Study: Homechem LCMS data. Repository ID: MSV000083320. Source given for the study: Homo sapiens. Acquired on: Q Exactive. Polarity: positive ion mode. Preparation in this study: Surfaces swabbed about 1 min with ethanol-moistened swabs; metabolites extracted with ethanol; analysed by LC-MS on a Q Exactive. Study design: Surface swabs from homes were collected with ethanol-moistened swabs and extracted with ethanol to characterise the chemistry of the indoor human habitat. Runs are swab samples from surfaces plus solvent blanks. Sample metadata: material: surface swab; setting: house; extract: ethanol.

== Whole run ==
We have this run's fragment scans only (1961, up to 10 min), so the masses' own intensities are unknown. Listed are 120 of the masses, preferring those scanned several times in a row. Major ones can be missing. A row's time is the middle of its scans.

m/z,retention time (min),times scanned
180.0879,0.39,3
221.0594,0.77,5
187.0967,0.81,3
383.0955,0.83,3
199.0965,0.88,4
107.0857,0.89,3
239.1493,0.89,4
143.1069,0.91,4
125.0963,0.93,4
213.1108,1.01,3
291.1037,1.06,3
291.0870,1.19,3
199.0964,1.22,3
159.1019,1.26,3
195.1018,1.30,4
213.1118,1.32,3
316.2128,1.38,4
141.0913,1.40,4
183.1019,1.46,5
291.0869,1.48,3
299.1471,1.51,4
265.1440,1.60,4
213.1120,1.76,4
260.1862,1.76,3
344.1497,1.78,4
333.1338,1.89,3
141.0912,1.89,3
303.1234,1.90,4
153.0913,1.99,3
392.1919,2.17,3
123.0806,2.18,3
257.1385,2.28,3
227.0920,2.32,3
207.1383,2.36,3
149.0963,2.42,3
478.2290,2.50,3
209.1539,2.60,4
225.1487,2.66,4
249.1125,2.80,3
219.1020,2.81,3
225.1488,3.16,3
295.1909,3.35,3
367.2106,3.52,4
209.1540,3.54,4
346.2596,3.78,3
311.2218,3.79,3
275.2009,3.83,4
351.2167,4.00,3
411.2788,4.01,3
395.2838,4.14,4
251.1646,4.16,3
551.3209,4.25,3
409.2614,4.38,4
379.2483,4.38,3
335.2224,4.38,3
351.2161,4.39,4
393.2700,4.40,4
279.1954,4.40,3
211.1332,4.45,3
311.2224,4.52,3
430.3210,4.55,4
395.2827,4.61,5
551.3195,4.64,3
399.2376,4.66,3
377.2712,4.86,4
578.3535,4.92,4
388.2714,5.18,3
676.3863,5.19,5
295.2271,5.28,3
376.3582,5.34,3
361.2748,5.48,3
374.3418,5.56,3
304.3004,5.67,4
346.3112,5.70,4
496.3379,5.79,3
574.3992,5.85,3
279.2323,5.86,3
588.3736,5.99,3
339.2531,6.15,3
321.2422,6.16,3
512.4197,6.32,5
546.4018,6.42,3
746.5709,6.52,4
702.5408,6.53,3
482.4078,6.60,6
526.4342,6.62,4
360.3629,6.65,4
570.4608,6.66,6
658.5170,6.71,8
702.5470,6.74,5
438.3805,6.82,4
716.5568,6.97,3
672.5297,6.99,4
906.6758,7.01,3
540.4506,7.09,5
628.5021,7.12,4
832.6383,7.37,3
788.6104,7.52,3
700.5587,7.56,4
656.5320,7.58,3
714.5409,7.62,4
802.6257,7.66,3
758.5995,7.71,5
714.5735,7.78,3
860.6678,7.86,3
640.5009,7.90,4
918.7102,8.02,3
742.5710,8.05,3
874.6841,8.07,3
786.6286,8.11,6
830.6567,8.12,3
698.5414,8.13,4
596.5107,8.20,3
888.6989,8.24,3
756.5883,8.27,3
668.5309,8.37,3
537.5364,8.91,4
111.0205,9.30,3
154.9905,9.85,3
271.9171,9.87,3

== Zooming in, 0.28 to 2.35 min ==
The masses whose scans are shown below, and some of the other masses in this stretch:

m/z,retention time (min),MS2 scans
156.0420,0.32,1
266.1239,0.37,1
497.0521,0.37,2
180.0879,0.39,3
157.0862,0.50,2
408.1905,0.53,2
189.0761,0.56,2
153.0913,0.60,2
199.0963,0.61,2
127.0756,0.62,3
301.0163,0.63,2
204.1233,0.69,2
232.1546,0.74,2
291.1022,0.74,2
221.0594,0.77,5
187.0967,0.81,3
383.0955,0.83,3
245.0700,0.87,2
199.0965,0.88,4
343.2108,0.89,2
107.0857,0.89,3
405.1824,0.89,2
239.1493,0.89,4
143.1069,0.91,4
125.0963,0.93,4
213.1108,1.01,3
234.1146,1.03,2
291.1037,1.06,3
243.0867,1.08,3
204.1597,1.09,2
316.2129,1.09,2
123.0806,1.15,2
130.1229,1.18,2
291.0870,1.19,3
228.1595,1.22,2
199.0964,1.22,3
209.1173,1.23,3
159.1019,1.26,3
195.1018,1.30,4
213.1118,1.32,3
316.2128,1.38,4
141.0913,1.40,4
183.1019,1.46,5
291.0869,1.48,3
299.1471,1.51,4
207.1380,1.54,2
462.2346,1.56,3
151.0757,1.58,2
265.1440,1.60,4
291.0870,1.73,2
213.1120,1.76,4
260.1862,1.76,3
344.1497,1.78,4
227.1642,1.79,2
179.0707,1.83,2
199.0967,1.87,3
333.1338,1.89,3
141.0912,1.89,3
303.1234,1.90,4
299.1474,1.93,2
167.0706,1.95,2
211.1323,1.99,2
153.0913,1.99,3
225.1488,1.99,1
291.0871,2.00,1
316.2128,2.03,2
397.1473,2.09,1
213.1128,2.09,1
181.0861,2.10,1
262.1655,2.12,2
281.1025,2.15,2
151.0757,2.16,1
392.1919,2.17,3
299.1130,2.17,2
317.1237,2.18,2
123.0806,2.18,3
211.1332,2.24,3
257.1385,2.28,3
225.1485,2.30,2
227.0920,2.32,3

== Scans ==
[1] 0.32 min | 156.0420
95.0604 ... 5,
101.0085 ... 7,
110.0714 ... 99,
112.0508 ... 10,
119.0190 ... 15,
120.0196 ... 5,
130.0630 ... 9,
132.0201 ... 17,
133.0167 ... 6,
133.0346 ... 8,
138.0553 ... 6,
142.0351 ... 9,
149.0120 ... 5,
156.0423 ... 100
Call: Fragments with one fitting formula: 112.0508 C4H6N3O+.

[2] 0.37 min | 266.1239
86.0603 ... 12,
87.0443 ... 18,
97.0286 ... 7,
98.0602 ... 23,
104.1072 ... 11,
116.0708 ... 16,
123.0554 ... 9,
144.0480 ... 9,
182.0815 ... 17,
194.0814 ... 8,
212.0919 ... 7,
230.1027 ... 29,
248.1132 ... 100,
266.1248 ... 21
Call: Ion C10H20NO7+, likely [M+H]+ of C10H19NO7; structure open. Confidence 0.98. Class: Carboxylic acids and derivatives.
Ranked candidates for C10H19NO7 [M+H]+:
- 1-[(3-carboxypropyl)amino]-1-deoxy-fructofuranose, O=C(O)CCCNCC1(O)OC(CO)C(O)C1O, p=0.30
- O=C(O)CCCNCC1(O)OCC(O)C(O)C1O, p=0.09
- O=C(O)CCCNC1C(O)OC(CO)C(O)C1O, p=0.06
- O=C(O)CCCNCC(=O)C(O)C(O)C(O)CO, p=0.04
- O=C(O)CCCNCC1OC(O)(CO)C(O)C1O, p=0.03
- something else, p=0.48
Peaks:
- 266.1248 = C10H20NO7+ precursor
- 248.1132 = C10H18NO6+ (H2O lost)
- 230.1027 = C10H16NO5+ (2 H2O lost)
- 212.0919 = C10H14NO4+ (3 H2O lost)
- 194.0814 = C10H12NO3+
- 182.0815 = C9H12NO3+
- 116.0708 = C5H10NO2+
- 104.1072 = C5H14NO+
- 98.0602 = C5H8NO+
- 97.0286 = C5H5O2+
- 87.0443 = C4H7O2+
- 86.0603 = C4H8NO+

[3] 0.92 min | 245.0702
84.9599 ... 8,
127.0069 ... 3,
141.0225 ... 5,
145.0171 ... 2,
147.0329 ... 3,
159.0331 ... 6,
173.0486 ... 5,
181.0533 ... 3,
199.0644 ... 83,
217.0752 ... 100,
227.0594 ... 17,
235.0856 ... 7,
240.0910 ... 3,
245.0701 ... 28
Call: Reads as metal adduct ion. Confidence 0.85.

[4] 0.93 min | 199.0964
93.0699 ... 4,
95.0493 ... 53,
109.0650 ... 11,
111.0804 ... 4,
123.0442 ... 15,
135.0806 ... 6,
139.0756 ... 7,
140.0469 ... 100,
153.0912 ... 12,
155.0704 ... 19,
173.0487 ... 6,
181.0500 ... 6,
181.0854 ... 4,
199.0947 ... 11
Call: Best ion formula, uncertain: C10H15O4+. A better scan would help confirm this. Confidence 0.65.
Peaks:
- 199.0947 = C10H15O4+ precursor
- 181.0854 = C10H13O3+ (H2O lost)
- 155.0704 = C8H11O3+ (C2H4O lost)
- 153.0912 = C9H13O2+ (CH2O2 lost)
- 140.0469 = C7H8O3+•
- 139.0756 = C8H11O2+ (C2H4O2 lost)
- 135.0806 = C9H11O+ (CH2O2 + H2O lost)
- 123.0442 = C7H7O2+ (C3H8O2 lost)
- 109.0650 = C7H9O+ (C3H6O3 lost)
- 95.0493 = C6H7O+
- 93.0699 = C7H9+

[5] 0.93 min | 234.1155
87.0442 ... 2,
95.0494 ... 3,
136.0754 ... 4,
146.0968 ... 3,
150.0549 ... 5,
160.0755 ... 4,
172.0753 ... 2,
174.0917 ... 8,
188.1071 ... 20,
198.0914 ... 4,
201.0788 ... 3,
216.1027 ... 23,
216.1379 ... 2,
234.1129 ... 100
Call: Fragments with one fitting formula: 87.0442 C4H7O2+.

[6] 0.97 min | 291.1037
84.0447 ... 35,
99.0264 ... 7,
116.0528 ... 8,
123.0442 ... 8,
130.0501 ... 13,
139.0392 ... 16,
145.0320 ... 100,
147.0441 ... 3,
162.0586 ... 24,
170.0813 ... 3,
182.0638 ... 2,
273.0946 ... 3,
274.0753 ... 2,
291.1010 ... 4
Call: [M+H]+ of C11H18N2O5S; a weak lead is Glutamyl-S-allylcysteine, C=CCSCC(NC(=O)CCC(N)C(=O)O)C(=O)O or something close to it. Confidence 0.66.
Ranked candidates for C11H18N2O5S [M+H]+:
- Glutamyl-S-allylcysteine, C=CCSCC(NC(=O)CCC(N)C(=O)O)C(=O)O, p=0.14
- CC=CSCC(NC(=O)CCC(N)C(=O)O)C(=O)O, p=0.11
- something else, p=0.75
Peaks:
- 291.1010 = C11H19N2O5S+ precursor
- 162.0586 = C6H12NO2S+
- 145.0320 = C6H9O2S+
- 139.0392 = C7H7O3+
- 130.0501 = C5H8NO3+
- 123.0442 = C7H7O2+
- 116.0528 = C5H10NS+
- 99.0264 = C5H7S+
- 84.0447 = C4H6NO+

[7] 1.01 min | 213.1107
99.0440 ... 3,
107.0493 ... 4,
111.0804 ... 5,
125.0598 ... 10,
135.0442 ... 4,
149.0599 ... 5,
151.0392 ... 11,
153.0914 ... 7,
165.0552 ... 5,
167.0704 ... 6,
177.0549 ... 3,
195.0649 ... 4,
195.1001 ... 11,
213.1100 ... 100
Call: Best ion formula, uncertain: C9H18NaO4+. A better scan would help confirm this. Confidence 0.73.
Peaks:
- 213.1100 = C9H18NaO4+ precursor
- 195.1001 = C9H16NaO3+ (H2O lost)
- 153.0914 = C9H13O2+
- 125.0598 = C7H9O2+
- 111.0804 = C7H11O+
- 107.0493 = C7H7O+
- 99.0440 = C5H7O2+

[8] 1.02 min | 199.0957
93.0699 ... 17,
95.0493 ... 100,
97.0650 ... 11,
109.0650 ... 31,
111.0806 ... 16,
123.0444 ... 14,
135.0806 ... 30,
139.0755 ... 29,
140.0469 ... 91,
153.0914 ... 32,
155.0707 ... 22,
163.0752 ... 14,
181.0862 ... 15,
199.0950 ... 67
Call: Mass differences fit H2O to 181.0862, 2 H2O to 163.0752, C2H4O2 to 139.0755, CH2O2 + H2O to 135.0806. Fragments with one fitting formula: 155.0707 C8H11O3+, 153.0914 C9H13O2+, 135.0806 C9H11O+, 123.0444 C7H7O2+, 111.0806 C7H11O+, 109.0650 C7H9O+, 97.0650 C6H9O+, 95.0493 C6H7O+, 93.0699 C7H9+.

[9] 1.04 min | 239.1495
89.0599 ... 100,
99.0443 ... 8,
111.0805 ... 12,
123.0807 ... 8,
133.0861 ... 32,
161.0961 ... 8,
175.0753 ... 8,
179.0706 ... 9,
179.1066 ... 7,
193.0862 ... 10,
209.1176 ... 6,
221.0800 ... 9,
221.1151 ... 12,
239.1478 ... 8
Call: Likely pentaethylene glycol, OCCOCCOCCOCCOCCO (C10H22O6, [M+H]+). Confidence 0.84. Class: Organooxygen compounds.
Ranked candidates for C10H22O6 [M+H]+:
- pentaethylene glycol, OCCOCCOCCOCCOCCO, p=0.84
- something else, p=0.16
Peaks:
- 239.1478 = C10H23O6+ precursor
- 133.0861 = C6H13O3+ (*CCOCCOCCO)
- 123.0807 = C8H11O+
- 111.0805 = C7H11O+
- 99.0443 = C5H7O2+
- 89.0599 = C4H9O2+ (*CCOCCO)

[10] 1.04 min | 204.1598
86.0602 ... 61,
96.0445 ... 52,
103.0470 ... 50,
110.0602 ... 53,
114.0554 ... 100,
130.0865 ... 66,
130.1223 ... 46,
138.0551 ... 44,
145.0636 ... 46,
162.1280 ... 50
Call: Best ion formula, uncertain: C10H22NO3+.

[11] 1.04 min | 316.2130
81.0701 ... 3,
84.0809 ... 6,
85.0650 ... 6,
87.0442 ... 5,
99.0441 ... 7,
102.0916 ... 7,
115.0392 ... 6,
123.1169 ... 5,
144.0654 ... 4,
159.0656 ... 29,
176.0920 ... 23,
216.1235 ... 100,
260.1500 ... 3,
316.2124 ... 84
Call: [M+H]+ of C16H29NO5; best candidate, uncertain: COC(=O)CCC(=O)OCCN1C(C)(C)CC(O)CC1(C)C. Confidence 0.66.
Ranked candidates for C16H29NO5 [M+H]+:
- COC(=O)CCC(=O)OCCN1C(C)(C)CC(O)CC1(C)C, p=0.66
- C=C(CC(=O)OC)OOCCN1C(C)(C)CC(O)CC1(C)C, p=0.06
- COC(=O)CCC(=O)OCCN1C(C)(C)CCC(O)C1(C)C, p=0.03
- something else, p=0.25
Peaks:
- 316.2124 = C16H30NO5+ precursor
- 216.1235 = C10H18NO4+
- 176.0920 = C7H14NO4+
- 159.0656 = C7H11O4+
- 123.1169 = C9H15+
- 115.0392 = C5H7O3+
- 102.0916 = C5H12NO+
- 99.0441 = C5H7O2+
- 87.0442 = C4H7O2+
- 85.0650 = C5H9O+
- 84.0809 = C5H10N+

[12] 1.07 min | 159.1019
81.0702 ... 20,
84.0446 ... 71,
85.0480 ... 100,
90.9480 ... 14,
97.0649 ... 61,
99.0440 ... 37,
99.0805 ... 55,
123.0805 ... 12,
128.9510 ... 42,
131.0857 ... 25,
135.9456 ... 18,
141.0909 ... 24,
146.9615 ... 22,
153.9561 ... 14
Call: Ion C8H15O3+, likely [M+H]+ of C8H14O3; structure open. Much of the strong signal is not assigned to this ion.

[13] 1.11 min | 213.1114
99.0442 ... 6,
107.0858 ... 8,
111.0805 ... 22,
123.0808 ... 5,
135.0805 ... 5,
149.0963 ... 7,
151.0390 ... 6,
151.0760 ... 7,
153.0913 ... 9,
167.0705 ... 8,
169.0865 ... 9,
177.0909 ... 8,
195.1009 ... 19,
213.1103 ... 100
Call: Mass differences fit H2O to 195.1009, 2 H2O to 177.0909, C2H6O to 167.0705, C2H4O2 to 153.0913. Fragments with one fitting formula: 169.0865 C9H13O3+, 153.0913 C9H13O2+, 151.0760 C9H11O2+, 149.0963 C10H13O+, 135.0805 C9H11O+, 123.0808 C8H11O+, 111.0805 C7H11O+, 107.0858 C8H11+, 99.0442 C5H7O2+.

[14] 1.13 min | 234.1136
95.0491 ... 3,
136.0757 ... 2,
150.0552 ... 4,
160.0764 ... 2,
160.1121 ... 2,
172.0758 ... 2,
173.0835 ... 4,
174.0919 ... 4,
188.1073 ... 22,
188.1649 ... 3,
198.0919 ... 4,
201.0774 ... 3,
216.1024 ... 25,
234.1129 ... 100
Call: Ion C13H16NO3+, likely [M+H]+ of C13H15NO3; structure open. Confidence 0.85.
Peaks:
- 234.1129 = C13H16NO3+ precursor
- 216.1024 = C13H14NO2+ (H2O lost)
- 198.0919 = C13H12NO+ (2 H2O lost)
- 188.1073 = C12H14NO+ (CH2O2 lost)
- 174.0919 = C11H12NO+ (C2H4O2 lost)
- 173.0835 = C11H11NO+•
- 172.0758 = C11H10NO+ (C2H6O2 lost)
- 160.1121 = C11H14N+ (C2H2O3 lost)
- 160.0764 = C10H10NO+ (C3H6O2 lost)
- 150.0552 = C8H8NO2+ (C5H8O lost)
- 136.0757 = C8H10NO+ (C5H6O2 lost)
- 95.0491 = C6H7O+

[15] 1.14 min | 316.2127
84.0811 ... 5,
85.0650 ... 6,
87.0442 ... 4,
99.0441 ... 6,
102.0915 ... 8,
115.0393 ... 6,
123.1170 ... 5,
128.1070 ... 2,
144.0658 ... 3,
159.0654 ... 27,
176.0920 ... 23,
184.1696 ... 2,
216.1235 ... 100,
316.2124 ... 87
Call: [M+H]+ of C16H29NO5; best candidate, uncertain: COC(=O)CCC(=O)OCCN1C(C)(C)CC(O)CC1(C)C. Confidence 0.66.
Ranked candidates for C16H29NO5 [M+H]+:
- COC(=O)CCC(=O)OCCN1C(C)(C)CC(O)CC1(C)C, p=0.66
- C=C(CC(=O)OC)OOCCN1C(C)(C)CC(O)CC1(C)C, p=0.06
- COC(=O)CCC(=O)OCCN1C(C)(C)CCC(O)C1(C)C, p=0.03
- something else, p=0.25
Peaks:
- 316.2124 = C16H30NO5+ precursor
- 216.1235 = C10H18NO4+
- 176.0920 = C7H14NO4+
- 159.0654 = C7H11O4+
- 123.1170 = C9H15+
- 115.0393 = C5H7O3+
- 102.0915 = C5H12NO+
- 99.0441 = C5H7O2+
- 85.0650 = C5H9O+
- 84.0811 = C5H10N+

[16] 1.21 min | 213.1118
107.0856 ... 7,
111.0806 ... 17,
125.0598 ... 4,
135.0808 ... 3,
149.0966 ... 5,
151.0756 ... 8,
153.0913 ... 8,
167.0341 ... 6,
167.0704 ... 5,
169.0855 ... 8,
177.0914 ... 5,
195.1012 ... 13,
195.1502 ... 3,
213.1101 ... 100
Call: Tentative formulas, best first: C11H17O4+, score 0.86. Assuming C11H17O4+: assigned product ions: 195.1012 C11H15O3+, 177.0914 C11H13O2+, 169.0855 C9H13O3+, 167.0704 C9H11O3+, 153.0913 C9H13O2+, 151.0756 C9H11O2+, 149.0966 C10H13O+, 135.0808 C9H11O+, 125.0598 C7H9O2+, 111.0806 C7H11O+, 107.0856 C8H11+. Mass differences fit H2O to 195.1012, C2H6O to 167.0704, C2H4O2 to 153.0913, CH2O2 + H2O to 149.0966.

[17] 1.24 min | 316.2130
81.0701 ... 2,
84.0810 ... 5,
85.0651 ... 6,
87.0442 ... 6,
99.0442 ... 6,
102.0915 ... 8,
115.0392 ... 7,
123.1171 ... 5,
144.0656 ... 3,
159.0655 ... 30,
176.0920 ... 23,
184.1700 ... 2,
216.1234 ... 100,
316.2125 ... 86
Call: [M+H]+ of C16H29NO5; best candidate, uncertain: COC(=O)CCC(=O)OCCN1C(C)(C)CC(O)CC1(C)C. Confidence 0.66.
Ranked candidates for C16H29NO5 [M+H]+:
- COC(=O)CCC(=O)OCCN1C(C)(C)CC(O)CC1(C)C, p=0.66
- C=C(CC(=O)OC)OOCCN1C(C)(C)CC(O)CC1(C)C, p=0.06
- COC(=O)CCC(=O)OCCN1C(C)(C)CCC(O)C1(C)C, p=0.03
- something else, p=0.25
Peaks:
- 316.2125 = C16H30NO5+ precursor
- 216.1234 = C10H18NO4+
- 176.0920 = C7H14NO4+
- 159.0655 = C7H11O4+
- 123.1171 = C9H15+
- 115.0392 = C5H7O3+
- 102.0915 = C5H12NO+
- 99.0442 = C5H7O2+
- 87.0442 = C4H7O2+
- 85.0651 = C5H9O+
- 84.0810 = C5H10N+

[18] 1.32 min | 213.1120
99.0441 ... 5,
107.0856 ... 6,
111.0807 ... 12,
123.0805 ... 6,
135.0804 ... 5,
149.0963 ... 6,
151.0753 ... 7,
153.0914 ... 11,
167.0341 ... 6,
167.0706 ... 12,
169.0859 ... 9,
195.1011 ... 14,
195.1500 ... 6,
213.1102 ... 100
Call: Mass differences fit H2O to 195.1011, C2H6O to 167.0706, C2H4O2 to 153.0914, CH2O2 + H2O to 149.0963. Fragments with one fitting formula: 167.0706 C9H11O3+, 153.0914 C9H13O2+, 149.0963 C10H13O+, 135.0804 C9H11O+, 123.0805 C8H11O+, 111.0807 C7H11O+, 107.0856 C8H11+, 99.0441 C5H7O2+.

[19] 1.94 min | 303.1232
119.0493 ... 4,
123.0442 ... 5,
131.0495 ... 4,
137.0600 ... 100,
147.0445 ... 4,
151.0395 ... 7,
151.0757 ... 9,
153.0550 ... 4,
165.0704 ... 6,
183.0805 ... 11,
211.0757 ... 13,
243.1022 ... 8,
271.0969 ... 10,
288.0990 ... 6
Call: Ion formula C17H19O5+; adduct and structure open. Confidence 1.00.
Peaks:
- 271.0969 = C16H15O4+ (CH4O lost)
- 243.1022 = C15H15O3+ (C2H4O2 lost)
- 211.0757 = C14H11O2+ (C3H8O3 lost)
- 183.0805 = C13H11O+
- 165.0704 = C13H9+
- 153.0550 = C8H9O3+
- 151.0757 = C9H11O2+
- 151.0395 = C8H7O3+
- 147.0445 = C9H7O2+
- 137.0600 = C8H9O2+
- 131.0495 = C9H7O+
- 123.0442 = C7H7O2+

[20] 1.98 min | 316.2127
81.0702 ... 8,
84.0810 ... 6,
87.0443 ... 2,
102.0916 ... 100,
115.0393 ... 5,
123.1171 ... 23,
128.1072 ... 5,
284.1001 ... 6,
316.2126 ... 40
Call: Ion C16H30NO5+, likely [M+H]+ of C16H29NO5; structure open. Confidence 0.90. Class: Fatty Acyls.
Ranked candidates for C16H29NO5 [M+H]+:
- COC(=O)CCC(=O)OCCN1C(C)(C)CC(O)CC1(C)C, p=0.11
- CC1(C)CC(OC(=O)CCCC(=O)O)CC(C)(C)N1CCO (in silico), p=0.03
- COC(=O)CCC(=O)OC1CC(C)(C)N(CCO)C(C)(C)C1 (in silico), p=0.03
- something else, p=0.83
Peaks:
- 316.2126 = C16H30NO5+ precursor
- 128.1072 = C7H14NO+
- 123.1171 = C9H15+
- 115.0393 = C5H7O3+
- 102.0916 = C5H12NO+
- 84.0810 = C5H10N+
- 81.0702 = C6H9+

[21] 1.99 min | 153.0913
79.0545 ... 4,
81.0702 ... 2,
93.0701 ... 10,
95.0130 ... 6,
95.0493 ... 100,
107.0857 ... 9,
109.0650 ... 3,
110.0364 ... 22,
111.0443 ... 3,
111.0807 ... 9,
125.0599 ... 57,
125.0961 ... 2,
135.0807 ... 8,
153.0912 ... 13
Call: Ion formula C9H13O2+; adduct and structure open. Confidence 1.00.
Peaks:
- 153.0912 = C9H13O2+ precursor
- 135.0807 = C9H11O+ (H2O lost)
- 125.0599 = C7H9O2+ (C2H4 lost)
- 111.0807 = C7H11O+ (C2H2O lost)
- 110.0364 = C6H6O2+•
- 107.0857 = C8H11+ (CH2O2 lost)
- 95.0493 = C6H7O+ (C3H6O lost)
- 95.0130 = C5H3O2+ (C4H10 lost)
- 93.0701 = C7H9+ (C2H4O2 lost)
- 79.0545 = C6H7+ (C3H6O2 lost)

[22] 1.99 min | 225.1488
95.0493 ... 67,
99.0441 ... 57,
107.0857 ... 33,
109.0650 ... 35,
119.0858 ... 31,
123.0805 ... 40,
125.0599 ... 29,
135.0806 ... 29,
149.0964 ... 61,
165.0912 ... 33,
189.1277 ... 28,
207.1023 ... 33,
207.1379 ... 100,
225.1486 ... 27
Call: Ion C13H21O3+, likely [M+H]+ of C13H20O3; structure open. Confidence 0.89.
Peaks:
- 225.1486 = C13H21O3+ precursor
- 207.1379 = C13H19O2+ (H2O lost)
- 189.1277 = C13H17O+ (2 H2O lost)
- 165.0912 = C10H13O2+ (C3H8O lost)
- 149.0964 = C10H13O+ (C3H8O2 lost)
- 135.0806 = C9H11O+ (C4H10O2 lost)
- 125.0599 = C7H9O2+
- 123.0805 = C8H11O+
- 119.0858 = C9H11+
- 109.0650 = C7H9O+
- 107.0857 = C8H11+
- 99.0441 = C5H7O2+
- 95.0493 = C6H7O+

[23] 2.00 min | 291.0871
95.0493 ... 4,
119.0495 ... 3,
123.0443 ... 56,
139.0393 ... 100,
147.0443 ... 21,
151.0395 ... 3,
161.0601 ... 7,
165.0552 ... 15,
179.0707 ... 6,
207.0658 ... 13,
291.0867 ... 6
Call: [M+H]+, C15H14O6, c1cc(C2Oc3cc(O)cc(O)c3CC2O)cc(O)c1O, epicatechin [level 2] Could also be 3`,4,4`,5,7-Pentahydroxyflavan (Oc1cc(O)c2c(c1)OC(c1ccc(O)c(O)c1)CC2O). Class: Phenylpropanoids and polyketides > Flavonoids.
Peaks:
- 291.0867 = C15H15O6+ precursor
- 207.0658 = C11H11O4+ (C4H4O2 lost)
- 179.0707 = C10H11O3+
- 165.0552 = C9H9O3+
- 161.0601 = C10H9O2+
- 151.0395 = C8H7O3+
- 147.0443 = C9H7O2+
- 139.0393 = C7H7O3+
- 123.0443 = C7H7O2+
- 119.0495 = C8H7O+
- 95.0493 = C6H7O+

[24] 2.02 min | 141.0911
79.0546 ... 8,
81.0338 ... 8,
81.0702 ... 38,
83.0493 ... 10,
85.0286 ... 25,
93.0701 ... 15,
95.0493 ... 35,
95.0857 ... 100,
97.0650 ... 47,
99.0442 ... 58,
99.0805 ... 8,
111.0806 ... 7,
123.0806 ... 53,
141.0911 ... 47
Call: Ion formula C8H13O2+; adduct and structure open. Confidence 1.00.
Peaks:
- 141.0911 = C8H13O2+ precursor
- 123.0806 = C8H11O+ (H2O lost)
- 111.0806 = C7H11O+ (CH2O lost)
- 99.0805 = C6H11O+ (C2H2O lost)
- 99.0442 = C5H7O2+ (C3H6 lost)
- 97.0650 = C6H9O+ (C2H4O lost)
- 95.0857 = C7H11+ (CH2O2 lost)
- 95.0493 = C6H7O+ (C2H6O lost)
- 93.0701 = C7H9+ (CH4O2 lost)
- 85.0286 = C4H5O2+ (C4H8 lost)
- 83.0493 = C5H7O+ (C3H6O lost)
- 81.0702 = C6H9+ (C2H4O2 lost)
- 81.0338 = C5H5O+ (C3H8O lost)
- 79.0546 = C6H7+ (C2H6O2 lost)

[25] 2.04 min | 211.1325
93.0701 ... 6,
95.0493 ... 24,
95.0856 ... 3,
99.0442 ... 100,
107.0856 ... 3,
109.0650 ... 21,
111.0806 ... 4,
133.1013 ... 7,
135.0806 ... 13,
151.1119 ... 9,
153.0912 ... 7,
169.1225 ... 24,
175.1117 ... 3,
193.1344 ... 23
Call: Ion formula C12H19O3+; adduct and structure open. Confidence 1.00.
Peaks:
- 169.1225 = C10H17O2+ (C2H2O lost)
- 153.0912 = C9H13O2+ (C3H6O lost)
- 151.1119 = C10H15O+ (C2H4O2 lost)
- 135.0806 = C9H11O+ (C3H8O2 lost)
- 133.1013 = C10H13+ (C2H6O3 lost)
- 109.0650 = C7H9O+
- 99.0442 = C5H7O2+
- 95.0493 = C6H7O+
- 93.0701 = C7H9+

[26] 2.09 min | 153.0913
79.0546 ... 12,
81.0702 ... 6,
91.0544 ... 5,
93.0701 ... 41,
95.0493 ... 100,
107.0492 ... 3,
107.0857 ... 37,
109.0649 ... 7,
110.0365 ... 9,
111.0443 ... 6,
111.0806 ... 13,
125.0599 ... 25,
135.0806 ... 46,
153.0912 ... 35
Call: Ion formula C9H13O2+; adduct and structure open. Confidence 1.00.
Peaks:
- 153.0912 = C9H13O2+ precursor
- 135.0806 = C9H11O+ (H2O lost)
- 125.0599 = C7H9O2+ (C2H4 lost)
- 111.0806 = C7H11O+ (C2H2O lost)
- 111.0443 = C6H7O2+ (C3H6 lost)
- 109.0649 = C7H9O+ (C2H4O lost)
- 107.0857 = C8H11+ (CH2O2 lost)
- 95.0493 = C6H7O+ (C3H6O lost)
- 93.0701 = C7H9+ (C2H4O2 lost)
- 91.0544 = C7H7+ (C2H6O2 lost)
- 81.0702 = C6H9+ (C3H4O2 lost)
- 79.0546 = C6H7+ (C3H6O2 lost)

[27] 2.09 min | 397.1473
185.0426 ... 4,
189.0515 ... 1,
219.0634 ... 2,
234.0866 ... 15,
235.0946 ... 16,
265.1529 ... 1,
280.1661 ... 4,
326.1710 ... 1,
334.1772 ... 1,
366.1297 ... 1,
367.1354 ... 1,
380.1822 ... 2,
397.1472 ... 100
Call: [M+Na]+ of C17H26O9; a weak lead is Dihydrosyringin, COc1cc(CCCO)cc(OC)c1OC1OC(CO)C(O)C(O)C1O or something close to it. Confidence 0.53.
Peaks:
- 397.1472 = C17H26NaO9+ precursor
- 235.0946 = C11H16NaO4+
- 234.0866 = C11H15NaO4+•
- 219.0634 = C10H12NaO4+
- 189.0515 = C9H10NaO3+
- 185.0426 = C6H10NaO5+

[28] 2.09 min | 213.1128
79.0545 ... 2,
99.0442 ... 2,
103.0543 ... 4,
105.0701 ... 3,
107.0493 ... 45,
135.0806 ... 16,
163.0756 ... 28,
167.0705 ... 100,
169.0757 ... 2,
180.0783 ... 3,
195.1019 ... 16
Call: Ion formula C11H17O4+; adduct and structure open. Confidence 1.00. Class: Phenols.
Peaks:
- 195.1019 = C11H15O3+ (H2O lost)
- 167.0705 = C9H11O3+ (C2H6O lost)
- 163.0756 = C10H11O2+
- 135.0806 = C9H11O+ (C2H6O3 lost)
- 107.0493 = C7H7O+

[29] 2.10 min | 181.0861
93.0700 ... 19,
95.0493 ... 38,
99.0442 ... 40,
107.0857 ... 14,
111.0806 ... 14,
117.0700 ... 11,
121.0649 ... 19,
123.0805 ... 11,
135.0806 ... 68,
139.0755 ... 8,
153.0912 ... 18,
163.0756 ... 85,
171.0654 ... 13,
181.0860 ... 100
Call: Ion formula C10H13O3+; adduct and structure open. Confidence 1.00.
Peaks:
- 181.0860 = C10H13O3+ precursor
- 163.0756 = C10H11O2+ (H2O lost)
- 153.0912 = C9H13O2+ (CO lost)
- 139.0755 = C8H11O2+ (C2H2O lost)
- 135.0806 = C9H11O+ (CH2O2 lost)
- 123.0805 = C8H11O+ (C2H2O2 lost)
- 121.0649 = C8H9O+ (C2H4O2 lost)
- 117.0700 = C9H9+ (CH2O2 + H2O lost)
- 111.0806 = C7H11O+ (C3H2O2 lost)
- 107.0857 = C8H11+ (C2H2O3 lost)
- 99.0442 = C5H7O2+ (C5H6O lost)
- 95.0493 = C6H7O+ (C4H6O2 lost)
- 93.0700 = C7H9+ (C3H4O3 lost)

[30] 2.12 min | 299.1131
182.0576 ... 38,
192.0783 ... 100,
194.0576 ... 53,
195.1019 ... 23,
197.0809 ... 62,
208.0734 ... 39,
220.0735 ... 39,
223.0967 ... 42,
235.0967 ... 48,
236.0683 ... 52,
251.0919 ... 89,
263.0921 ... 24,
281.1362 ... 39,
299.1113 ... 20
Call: Ion formula C14H19O7+; adduct and structure open. Confidence 0.99.
Peaks:
- 299.1113 = C14H19O7+ precursor
- 263.0921 = C14H15O5+ (2 H2O lost)
- 251.0919 = C13H15O5+ (CH4O2 lost)
- 236.0683 = C12H12O5+•
- 235.0967 = C13H15O4+ (CH2O2 + H2O lost)
- 223.0967 = C12H15O4+ (C2H4O3 lost)
- 220.0735 = C12H12O4+•
- 208.0734 = C11H12O4+•
- 197.0809 = C10H13O4+
- 195.1019 = C11H15O3+
- 194.0576 = C10H10O4+•
- 192.0783 = C11H12O3+•
- 182.0576 = C9H10O4+•

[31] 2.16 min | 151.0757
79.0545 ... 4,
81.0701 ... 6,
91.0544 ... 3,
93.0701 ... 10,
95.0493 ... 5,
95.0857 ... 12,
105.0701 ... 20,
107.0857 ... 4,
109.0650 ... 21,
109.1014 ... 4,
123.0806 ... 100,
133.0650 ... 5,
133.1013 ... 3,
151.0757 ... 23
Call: Ion formula C9H11O2+; adduct and structure open. Possibly formed in the source. Confidence 1.00.
Peaks:
- 151.0757 = C9H11O2+ precursor
- 133.0650 = C9H9O+ (H2O lost)
- 123.0806 = C8H11O+ (CO lost)
- 109.0650 = C7H9O+ (C2H2O lost)
- 105.0701 = C8H9+ (CH2O2 lost)
- 95.0857 = C7H11+ (C2O2 lost)
- 95.0493 = C6H7O+ (C3H4O lost)
- 93.0701 = C7H9+ (C2H2O2 lost)
- 81.0701 = C6H9+ (C3H2O2 lost)
- 79.0545 = C6H7+ (C3H4O2 lost)

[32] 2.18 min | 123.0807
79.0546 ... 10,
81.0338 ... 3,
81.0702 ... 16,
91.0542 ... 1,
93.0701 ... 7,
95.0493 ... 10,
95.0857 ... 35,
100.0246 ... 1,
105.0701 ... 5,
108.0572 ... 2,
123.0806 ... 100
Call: Ion formula C8H11O+; adduct and structure open. Confidence 1.00.
Peaks:
- 123.0806 = C8H11O+ precursor
- 105.0701 = C8H9+ (H2O lost)
- 95.0857 = C7H11+ (CO lost)
- 95.0493 = C6H7O+ (C2H4 lost)
- 93.0701 = C7H9+ (CH2O lost)
- 81.0702 = C6H9+ (C2H2O lost)
- 81.0338 = C5H5O+ (C3H6 lost)
- 79.0546 = C6H7+ (C2H4O lost)

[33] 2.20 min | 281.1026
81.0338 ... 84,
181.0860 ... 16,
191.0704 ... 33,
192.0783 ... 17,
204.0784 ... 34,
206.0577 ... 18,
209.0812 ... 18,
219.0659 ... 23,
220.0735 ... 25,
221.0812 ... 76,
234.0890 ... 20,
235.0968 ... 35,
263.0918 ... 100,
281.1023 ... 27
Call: Ion formula C14H17O6+; adduct and structure open. Confidence 0.99.
Peaks:
- 281.1023 = C14H17O6+ precursor
- 263.0918 = C14H15O5+ (H2O lost)
- 235.0968 = C13H15O4+ (CH2O2 lost)
- 234.0890 = C13H14O4+•
- 221.0812 = C12H13O4+ (C2H4O2 lost)
- 220.0735 = C12H12O4+•
- 219.0659 = C12H11O4+ (C2H6O2 lost)
- 209.0812 = C11H13O4+ (C3H4O2 lost)
- 206.0577 = C11H10O4+•
- 204.0784 = C12H12O3+•
- 192.0783 = C11H12O3+•
- 191.0704 = C11H11O3+ (C3H6O3 lost)
- 181.0860 = C10H13O3+
- 81.0338 = C5H5O+

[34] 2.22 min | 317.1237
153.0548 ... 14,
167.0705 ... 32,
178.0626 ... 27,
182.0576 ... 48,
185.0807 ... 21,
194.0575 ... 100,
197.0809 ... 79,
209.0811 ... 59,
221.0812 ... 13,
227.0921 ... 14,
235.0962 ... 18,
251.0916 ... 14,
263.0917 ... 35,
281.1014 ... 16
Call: Ion C14H21O8+, likely [M+H]+ of C14H20O8; structure open. Confidence 0.97.
Peaks:
- 281.1014 = C14H17O6+ (2 H2O lost)
- 263.0917 = C14H15O5+ (3 H2O lost)
- 251.0916 = C13H15O5+
- 235.0962 = C13H15O4+
- 227.0921 = C11H15O5+ (C3H6O3 lost)
- 221.0812 = C12H13O4+
- 209.0811 = C11H13O4+
- 197.0809 = C10H13O4+
- 194.0575 = C10H10O4+•
- 185.0807 = C9H13O4+
- 182.0576 = C9H10O4+•
- 178.0626 = C10H10O3+•
- 167.0705 = C9H11O3+
- 153.0548 = C8H9O3+

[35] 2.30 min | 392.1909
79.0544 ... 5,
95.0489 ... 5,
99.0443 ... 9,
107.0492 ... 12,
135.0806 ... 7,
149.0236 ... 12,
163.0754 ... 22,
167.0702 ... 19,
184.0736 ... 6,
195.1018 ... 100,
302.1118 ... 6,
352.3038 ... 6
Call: This mass peaks at the same time as that of scan 27, and together they fit one molecule, C17H26O9, as [M+Na]+ there and [M+NH4]+ here. So this ion is probably C17H30NO9+.
Peaks:
- 195.1018 = C11H15O3+
- 167.0702 = C9H11O3+
- 163.0754 = C10H11O2+
- 149.0236 = C8H5O3+
- 135.0806 = C9H11O+
- 107.0492 = C7H7O+
- 99.0443 = C5H7O2+
- 95.0489 = C6H7O+
- 79.0544 = C6H7+

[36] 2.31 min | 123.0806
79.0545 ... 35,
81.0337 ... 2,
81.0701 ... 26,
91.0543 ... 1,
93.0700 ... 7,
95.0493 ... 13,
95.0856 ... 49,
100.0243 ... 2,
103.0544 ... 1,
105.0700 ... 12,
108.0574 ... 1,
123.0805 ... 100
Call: Ion formula C8H11O+; adduct and structure open. Confidence 1.00.
Peaks:
- 123.0805 = C8H11O+ precursor
- 105.0700 = C8H9+ (H2O lost)
- 95.0856 = C7H11+ (CO lost)
- 95.0493 = C6H7O+ (C2H4 lost)
- 93.0700 = C7H9+ (CH2O lost)
- 81.0701 = C6H9+ (C2H2O lost)
- 79.0545 = C6H7+ (C2H4O lost)

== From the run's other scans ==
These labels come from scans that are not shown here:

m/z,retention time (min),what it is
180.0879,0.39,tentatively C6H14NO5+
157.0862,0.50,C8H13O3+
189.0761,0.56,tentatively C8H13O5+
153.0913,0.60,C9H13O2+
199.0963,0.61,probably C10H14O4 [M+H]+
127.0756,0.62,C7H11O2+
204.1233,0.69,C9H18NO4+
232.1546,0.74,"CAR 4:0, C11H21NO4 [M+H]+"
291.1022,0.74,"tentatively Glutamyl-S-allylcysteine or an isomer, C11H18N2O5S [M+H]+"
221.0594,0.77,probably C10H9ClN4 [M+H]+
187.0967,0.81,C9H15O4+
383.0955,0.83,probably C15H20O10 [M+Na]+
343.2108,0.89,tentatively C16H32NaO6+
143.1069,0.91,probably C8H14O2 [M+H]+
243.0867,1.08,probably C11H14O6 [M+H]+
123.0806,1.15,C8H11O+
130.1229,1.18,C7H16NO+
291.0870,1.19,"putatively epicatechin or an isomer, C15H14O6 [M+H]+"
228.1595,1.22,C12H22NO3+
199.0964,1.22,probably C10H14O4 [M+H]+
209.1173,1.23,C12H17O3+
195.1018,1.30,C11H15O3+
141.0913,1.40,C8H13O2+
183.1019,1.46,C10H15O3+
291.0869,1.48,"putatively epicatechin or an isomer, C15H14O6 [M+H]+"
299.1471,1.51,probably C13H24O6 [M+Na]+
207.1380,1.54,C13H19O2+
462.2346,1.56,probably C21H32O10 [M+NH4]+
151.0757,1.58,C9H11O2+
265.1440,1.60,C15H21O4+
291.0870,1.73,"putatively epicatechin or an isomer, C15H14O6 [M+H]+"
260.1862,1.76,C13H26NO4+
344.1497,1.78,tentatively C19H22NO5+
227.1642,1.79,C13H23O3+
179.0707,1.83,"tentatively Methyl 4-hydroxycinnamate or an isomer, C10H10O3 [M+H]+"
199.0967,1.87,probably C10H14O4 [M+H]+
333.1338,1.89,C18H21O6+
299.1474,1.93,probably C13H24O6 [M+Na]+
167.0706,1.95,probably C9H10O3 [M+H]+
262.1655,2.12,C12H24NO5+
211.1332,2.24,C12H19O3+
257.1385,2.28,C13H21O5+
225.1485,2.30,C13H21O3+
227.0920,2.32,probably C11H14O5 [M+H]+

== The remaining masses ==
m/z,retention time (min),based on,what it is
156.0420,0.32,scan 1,unlabelled
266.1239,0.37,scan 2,probably C10H19NO7 [M+H]+
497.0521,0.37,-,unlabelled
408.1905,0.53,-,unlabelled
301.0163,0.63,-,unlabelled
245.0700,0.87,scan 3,probably a metal adduct ion
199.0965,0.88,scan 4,tentatively C10H15O4+
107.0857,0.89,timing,probably [M+H-2H2O]+ of the molecule that gives 143.1069 (C8H14O2)
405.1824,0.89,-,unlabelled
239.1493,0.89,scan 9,"likely pentaethylene glycol, C10H22O6 [M+H]+, usually a lab contaminant"
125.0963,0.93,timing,probably [M+H-H2O]+ of the molecule that gives 143.1069 (C8H14O2)
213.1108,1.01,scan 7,tentatively C9H18NaO4+
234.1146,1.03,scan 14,probably C13H15NO3 [M+H]+
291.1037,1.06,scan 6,"tentatively Glutamyl-S-allylcysteine or an isomer, C11H18N2O5S [M+H]+"
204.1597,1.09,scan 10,tentatively C10H22NO3+
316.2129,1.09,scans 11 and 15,"tentatively COC(=O)CCC(=O)OCCN1C(C)(C)CC(O)CC1(C)C, C16H29NO5 [M+H]+, usually a lab contaminant"
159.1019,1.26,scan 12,probably C8H14O3 [M+H]+ (the spectrum may be mixed)
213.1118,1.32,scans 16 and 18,unlabelled
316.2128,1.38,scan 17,"tentatively COC(=O)CCC(=O)OCCN1C(C)(C)CC(O)CC1(C)C, C16H29NO5 [M+H]+, usually a lab contaminant"
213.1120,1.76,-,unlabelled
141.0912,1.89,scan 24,C8H13O2+
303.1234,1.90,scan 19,C17H19O5+
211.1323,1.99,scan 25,C12H19O3+
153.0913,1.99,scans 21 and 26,C9H13O2+
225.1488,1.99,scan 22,probably C13H20O3 [M+H]+
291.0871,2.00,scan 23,"putatively epicatechin or an isomer, C15H14O6 [M+H]+"
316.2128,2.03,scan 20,probably C16H29NO5 [M+H]+
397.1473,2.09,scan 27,"tentatively Dihydrosyringin or an isomer, C17H26O9 [M+Na]+"
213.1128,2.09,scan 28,C11H17O4+
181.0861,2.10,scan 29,C10H13O3+
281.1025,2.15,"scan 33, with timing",probably [M+H-2H2O]+ of the molecule that gives 317.1237 (C14H20O8)
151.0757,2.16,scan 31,C9H11O2+
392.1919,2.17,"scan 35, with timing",probably [M+NH4]+ of the molecule that gives 397.1473 (tentatively Dihydrosyringin or an isomer)
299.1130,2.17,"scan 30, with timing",probably [M+H-H2O]+ of the molecule that gives 317.1237 (C14H20O8)
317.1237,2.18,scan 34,probably C14H20O8 [M+H]+
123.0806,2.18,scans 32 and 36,C8H11O+

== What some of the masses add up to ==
- At 0.91 min, 3 masses probably come from one molecule, C8H14O2: 143.1069 [M+H]+, 125.0963 [M+H-H2O]+ and 107.0857 [M+H-2H2O]+.
- At 2.09 min, 2 masses probably come from one molecule, tentatively Dihydrosyringin or an isomer (C17H26O9): 397.1473 [M+Na]+ and 392.1919 [M+NH4]+.
- At 2.18 min, 3 masses probably come from one molecule, C14H20O8: 317.1237 [M+H]+, 299.1130 [M+H-H2O]+ and 281.1025 [M+H-2H2O]+.